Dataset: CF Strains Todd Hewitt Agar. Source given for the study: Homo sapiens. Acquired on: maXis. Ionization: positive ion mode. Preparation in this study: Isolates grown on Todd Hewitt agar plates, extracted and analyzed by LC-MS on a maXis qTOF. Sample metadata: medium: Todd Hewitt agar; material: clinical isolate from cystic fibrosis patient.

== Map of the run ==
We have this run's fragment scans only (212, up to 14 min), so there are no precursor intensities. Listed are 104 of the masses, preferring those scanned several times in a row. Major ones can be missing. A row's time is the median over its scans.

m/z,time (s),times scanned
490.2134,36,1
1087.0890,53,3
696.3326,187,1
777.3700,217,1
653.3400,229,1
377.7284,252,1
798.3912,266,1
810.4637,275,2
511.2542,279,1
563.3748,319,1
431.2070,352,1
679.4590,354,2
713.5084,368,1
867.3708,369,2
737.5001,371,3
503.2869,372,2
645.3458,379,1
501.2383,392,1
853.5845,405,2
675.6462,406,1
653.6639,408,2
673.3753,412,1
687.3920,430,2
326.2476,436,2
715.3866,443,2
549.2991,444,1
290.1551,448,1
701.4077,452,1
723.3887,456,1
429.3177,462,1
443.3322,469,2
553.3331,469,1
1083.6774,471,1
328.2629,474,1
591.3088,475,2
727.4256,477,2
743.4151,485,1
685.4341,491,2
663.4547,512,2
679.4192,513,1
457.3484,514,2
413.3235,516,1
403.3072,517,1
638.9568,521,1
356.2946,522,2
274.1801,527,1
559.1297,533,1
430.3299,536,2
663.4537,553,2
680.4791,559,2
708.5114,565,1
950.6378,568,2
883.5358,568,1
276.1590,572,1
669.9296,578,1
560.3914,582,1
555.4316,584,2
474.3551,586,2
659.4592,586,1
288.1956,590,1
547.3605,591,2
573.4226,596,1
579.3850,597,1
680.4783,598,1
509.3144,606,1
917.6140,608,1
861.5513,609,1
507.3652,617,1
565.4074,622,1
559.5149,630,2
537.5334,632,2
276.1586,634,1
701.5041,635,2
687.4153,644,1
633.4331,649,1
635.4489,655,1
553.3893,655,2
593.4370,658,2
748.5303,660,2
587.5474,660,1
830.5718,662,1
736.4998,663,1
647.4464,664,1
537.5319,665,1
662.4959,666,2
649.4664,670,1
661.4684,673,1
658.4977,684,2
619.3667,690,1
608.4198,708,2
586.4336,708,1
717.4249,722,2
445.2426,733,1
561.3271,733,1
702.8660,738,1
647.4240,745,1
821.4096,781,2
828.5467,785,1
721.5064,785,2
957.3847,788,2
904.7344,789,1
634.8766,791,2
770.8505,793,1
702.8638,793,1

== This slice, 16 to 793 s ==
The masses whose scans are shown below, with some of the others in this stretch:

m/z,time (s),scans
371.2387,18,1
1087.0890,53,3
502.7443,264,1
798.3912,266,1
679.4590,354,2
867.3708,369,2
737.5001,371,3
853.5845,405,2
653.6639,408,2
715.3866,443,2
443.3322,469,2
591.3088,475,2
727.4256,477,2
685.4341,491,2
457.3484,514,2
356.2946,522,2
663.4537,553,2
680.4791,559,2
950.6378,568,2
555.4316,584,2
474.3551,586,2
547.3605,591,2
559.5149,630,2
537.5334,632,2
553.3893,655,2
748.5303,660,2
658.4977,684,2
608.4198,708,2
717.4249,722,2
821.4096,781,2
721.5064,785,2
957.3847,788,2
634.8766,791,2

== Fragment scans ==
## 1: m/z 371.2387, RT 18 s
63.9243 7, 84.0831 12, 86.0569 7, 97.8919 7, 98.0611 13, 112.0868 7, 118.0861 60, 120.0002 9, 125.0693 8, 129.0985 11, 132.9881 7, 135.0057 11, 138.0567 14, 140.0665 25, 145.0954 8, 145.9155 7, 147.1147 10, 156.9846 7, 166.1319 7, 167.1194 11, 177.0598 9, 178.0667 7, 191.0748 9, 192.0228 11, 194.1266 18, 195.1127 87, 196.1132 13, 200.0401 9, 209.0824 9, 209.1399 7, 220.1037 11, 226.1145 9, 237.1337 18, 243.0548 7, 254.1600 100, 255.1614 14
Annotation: Fragments with one fitting formula: 145.0954 C6H13N2O2+, 118.0861 C5H12NO2+. Formula: undetermined. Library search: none.

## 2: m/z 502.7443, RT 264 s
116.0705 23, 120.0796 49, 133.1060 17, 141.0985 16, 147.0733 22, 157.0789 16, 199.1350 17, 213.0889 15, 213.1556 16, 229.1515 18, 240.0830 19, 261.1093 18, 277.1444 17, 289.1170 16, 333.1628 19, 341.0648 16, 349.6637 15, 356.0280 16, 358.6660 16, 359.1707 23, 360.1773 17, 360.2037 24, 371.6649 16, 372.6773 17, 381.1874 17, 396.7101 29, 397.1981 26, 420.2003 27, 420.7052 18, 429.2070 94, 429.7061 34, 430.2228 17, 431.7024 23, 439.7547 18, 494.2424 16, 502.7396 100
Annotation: Fragments with one fitting formula: 116.0705 C5H10NO2+. Formula: undetermined. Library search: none.

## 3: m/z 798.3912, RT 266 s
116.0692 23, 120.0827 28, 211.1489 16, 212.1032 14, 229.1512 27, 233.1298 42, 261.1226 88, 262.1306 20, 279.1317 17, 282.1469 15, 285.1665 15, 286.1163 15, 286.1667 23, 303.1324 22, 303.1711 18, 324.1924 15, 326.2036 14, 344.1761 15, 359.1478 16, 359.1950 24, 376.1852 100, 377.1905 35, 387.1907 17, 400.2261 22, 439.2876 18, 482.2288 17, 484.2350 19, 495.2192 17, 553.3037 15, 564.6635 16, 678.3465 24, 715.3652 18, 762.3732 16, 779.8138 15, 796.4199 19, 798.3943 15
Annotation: C40H56N5O12+; most likely C40H55N5O12 as [M+H]+. No structure assigned. This scan alone may not settle the call.
Peaks: 798.3943 = C40H56N5O12+ precursor; 762.3732 = C40H52N5O10+ (loss of 2 H2O); 387.1907 = C21H27N2O5+; 376.1852 = C19H26N3O5+; 359.1950 = C20H27N2O4+; 303.1324 = C16H19N2O4+; 286.1163 = C15H16N3O3+; 282.1469 = C18H20NO2+; 261.1226 = C14H17N2O3+; 233.1298 = C18H17+; 212.1032 = C9H14N3O3+; 211.1489 = C16H19+

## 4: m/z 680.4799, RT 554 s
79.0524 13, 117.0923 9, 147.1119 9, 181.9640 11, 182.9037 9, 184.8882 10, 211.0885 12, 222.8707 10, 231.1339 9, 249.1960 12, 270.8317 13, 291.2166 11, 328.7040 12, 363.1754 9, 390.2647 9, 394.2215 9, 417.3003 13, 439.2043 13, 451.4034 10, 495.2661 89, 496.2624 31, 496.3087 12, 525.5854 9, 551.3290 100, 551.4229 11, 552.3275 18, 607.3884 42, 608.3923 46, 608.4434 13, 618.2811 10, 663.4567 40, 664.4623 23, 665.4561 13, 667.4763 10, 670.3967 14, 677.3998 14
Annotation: Ion formula probably C42H67NO4P+.
Peaks: 663.4567 = C42H64O4P+ (loss of NH3); 607.3884 = C38H56O4P+ (loss of C4H11N); 551.3290 = C34H48O4P+ (loss of C8H19N); 496.2624 = C29H39NO4P+ (loss of C13H28); 495.2661 = C30H40O4P+ (loss of C12H27N); 439.2043 = C26H32O4P+; 363.1754 = C27H23O+

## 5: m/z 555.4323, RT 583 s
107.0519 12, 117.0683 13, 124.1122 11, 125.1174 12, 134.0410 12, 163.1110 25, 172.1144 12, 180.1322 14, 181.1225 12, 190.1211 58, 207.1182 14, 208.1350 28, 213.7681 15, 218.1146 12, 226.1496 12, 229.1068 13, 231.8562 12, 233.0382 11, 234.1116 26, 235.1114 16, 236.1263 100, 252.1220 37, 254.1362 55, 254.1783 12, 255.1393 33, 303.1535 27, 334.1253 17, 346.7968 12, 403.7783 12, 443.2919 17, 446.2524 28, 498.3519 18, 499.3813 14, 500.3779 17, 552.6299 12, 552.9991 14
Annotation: Ion formula probably C31H59N2O6+. Another ion of the same compound would help confirm this.
Peaks: 303.1535 = C13H23N2O6+; 254.1362 = C13H20NO4+; 252.1220 = C13H18NO4+; 236.1263 = C13H18NO3+; 235.1114 = C17H15O+; 234.1116 = C13H16NO3+; 229.1068 = C11H17O5+; 190.1211 = C12H16NO+; 181.1225 = C11H17O2+; 163.1110 = C11H15O+; 124.1122 = C8H14N+; 117.0683 = C9H9+

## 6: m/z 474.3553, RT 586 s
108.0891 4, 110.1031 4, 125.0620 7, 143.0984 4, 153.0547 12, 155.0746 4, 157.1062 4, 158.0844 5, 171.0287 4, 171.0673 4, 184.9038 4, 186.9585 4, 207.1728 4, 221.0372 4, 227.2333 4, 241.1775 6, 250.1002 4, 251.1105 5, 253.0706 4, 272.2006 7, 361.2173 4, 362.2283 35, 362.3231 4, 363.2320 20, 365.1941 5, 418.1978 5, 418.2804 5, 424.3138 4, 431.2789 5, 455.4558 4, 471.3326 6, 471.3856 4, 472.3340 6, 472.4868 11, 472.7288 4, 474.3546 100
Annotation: Ion formula probably C29H48NO4+. This scan alone may not settle the call.

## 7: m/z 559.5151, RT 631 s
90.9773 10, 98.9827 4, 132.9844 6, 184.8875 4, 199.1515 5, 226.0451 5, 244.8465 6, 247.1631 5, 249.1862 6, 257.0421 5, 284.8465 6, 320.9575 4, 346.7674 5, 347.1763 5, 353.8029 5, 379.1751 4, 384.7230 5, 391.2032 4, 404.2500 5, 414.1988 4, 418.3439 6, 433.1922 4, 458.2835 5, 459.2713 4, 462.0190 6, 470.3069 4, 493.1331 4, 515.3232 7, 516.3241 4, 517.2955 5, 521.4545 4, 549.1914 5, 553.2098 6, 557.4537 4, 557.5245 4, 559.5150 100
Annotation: Ion formula probably C34H68N2NaO2+. Another ion of the same compound would help confirm this.

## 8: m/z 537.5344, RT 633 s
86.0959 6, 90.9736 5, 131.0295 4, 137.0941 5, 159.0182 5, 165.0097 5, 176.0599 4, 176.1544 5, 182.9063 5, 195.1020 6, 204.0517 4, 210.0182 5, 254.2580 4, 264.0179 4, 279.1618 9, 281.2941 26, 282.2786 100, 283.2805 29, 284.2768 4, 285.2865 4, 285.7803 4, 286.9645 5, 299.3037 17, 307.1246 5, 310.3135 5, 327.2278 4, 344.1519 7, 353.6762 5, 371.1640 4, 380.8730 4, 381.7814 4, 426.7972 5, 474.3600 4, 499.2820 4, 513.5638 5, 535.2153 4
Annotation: Ion formula probably C34H69N2O2+.
Peaks: 299.3037 = C18H39N2O+; 282.2786 = C18H36NO+; 281.2941 = C18H37N2+; 86.0959 = C5H12N+
Structure candidates for C34H68N2O2 [M+H]+, most likely first: 0.26 N-[2-(hexadecanoylamino)ethyl]hexadecanamide, CCCCCCCCCCCCCCCC(=O)NCCNC(=O)CCCCCCCCCCCCCCC; 0.74 other

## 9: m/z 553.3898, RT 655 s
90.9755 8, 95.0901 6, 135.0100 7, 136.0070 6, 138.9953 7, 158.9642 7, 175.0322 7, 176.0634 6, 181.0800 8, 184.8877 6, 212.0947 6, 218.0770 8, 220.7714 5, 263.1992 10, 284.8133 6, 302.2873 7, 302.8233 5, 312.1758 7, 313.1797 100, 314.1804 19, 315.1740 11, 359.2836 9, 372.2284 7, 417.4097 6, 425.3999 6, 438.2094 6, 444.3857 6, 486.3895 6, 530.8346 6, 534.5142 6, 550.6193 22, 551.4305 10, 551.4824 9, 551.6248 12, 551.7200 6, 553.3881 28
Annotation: [M+Na]+ of C33H54O5; a weak lead is vitamin e succinate, Cc1c(C)c2c(c(C)c1OC(=O)CCC(=O)O)CCC(C)(CCCC(C)CCCC(C)CCCC(C)C)O2 or something close to it. This scan alone may not settle the call.
Peaks: 553.3881 = C33H54NaO5+ precursor; 417.4097 = C29H53O+ (loss of C4HNaO4); 313.1797 = C20H25O3+

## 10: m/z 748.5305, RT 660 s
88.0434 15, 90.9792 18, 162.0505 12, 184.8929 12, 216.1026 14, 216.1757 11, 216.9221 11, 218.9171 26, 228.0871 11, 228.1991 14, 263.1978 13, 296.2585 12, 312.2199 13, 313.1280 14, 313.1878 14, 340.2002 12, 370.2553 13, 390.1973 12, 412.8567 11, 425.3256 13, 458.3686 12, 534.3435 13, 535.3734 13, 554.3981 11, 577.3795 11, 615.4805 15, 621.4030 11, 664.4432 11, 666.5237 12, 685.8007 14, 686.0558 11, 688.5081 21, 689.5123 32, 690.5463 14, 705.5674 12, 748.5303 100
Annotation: Ion formula probably C41H75NNaO9+. Another ion of the same compound would help confirm this.

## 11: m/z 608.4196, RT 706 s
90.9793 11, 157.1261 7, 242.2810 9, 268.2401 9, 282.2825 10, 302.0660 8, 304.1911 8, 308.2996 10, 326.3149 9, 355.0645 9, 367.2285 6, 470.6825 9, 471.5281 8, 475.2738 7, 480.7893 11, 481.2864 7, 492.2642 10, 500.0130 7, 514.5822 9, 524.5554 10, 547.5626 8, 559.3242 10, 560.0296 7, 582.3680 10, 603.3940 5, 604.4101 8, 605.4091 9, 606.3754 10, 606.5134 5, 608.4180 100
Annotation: Ion formula probably C38H55N3NaO2+. Another ion of the same compound would help confirm this.

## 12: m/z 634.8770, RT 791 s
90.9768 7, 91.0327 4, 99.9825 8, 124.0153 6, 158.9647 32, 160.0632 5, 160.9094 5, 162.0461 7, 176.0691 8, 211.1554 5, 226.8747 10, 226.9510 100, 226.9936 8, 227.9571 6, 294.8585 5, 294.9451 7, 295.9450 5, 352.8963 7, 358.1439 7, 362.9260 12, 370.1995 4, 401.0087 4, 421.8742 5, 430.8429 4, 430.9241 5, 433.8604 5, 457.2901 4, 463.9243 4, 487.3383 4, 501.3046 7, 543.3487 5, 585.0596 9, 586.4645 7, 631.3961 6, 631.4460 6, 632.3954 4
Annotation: Reads as salt cluster ion. This scan alone may not settle the call.

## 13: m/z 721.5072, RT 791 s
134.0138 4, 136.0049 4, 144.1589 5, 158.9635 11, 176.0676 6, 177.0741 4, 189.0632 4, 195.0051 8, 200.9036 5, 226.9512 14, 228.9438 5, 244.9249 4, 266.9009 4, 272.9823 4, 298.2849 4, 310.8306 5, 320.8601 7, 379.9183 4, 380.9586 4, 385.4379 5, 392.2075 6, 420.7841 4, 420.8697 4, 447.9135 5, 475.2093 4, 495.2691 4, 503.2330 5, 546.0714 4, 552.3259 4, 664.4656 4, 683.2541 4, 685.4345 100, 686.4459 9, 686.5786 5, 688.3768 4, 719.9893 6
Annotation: Ion formula probably C38H74O10P+. This scan alone may not settle the call. Much of the strong signal is not assigned to this ion.

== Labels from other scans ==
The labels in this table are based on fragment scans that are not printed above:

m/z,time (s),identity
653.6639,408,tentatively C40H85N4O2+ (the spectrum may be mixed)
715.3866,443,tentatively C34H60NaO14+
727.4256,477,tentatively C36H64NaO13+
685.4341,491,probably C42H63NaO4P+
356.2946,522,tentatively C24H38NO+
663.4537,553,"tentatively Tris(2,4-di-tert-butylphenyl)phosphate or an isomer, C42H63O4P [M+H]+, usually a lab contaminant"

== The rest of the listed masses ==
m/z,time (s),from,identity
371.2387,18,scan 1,unknown
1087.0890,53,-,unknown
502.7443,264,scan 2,unknown
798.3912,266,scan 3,probably C40H55N5O12 [M+H]+
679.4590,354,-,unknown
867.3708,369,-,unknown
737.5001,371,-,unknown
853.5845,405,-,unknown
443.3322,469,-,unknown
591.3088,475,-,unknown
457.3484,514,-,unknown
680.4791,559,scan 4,tentatively C42H67NO4P+
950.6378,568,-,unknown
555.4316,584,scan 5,tentatively C31H59N2O6+
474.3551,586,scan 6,tentatively C29H48NO4+
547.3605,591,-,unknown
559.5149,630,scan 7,tentatively C34H68N2NaO2+
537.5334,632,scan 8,tentatively C34H69N2O2+
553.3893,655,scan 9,"tentatively vitamin e succinate or an isomer, C33H54O5 [M+Na]+"
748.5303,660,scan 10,tentatively C41H75NNaO9+
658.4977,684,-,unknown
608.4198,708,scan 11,tentatively C38H55N3NaO2+
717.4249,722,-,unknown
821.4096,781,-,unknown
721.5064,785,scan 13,tentatively C38H74O10P+ (the spectrum may be mixed)
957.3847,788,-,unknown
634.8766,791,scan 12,probably a salt cluster ion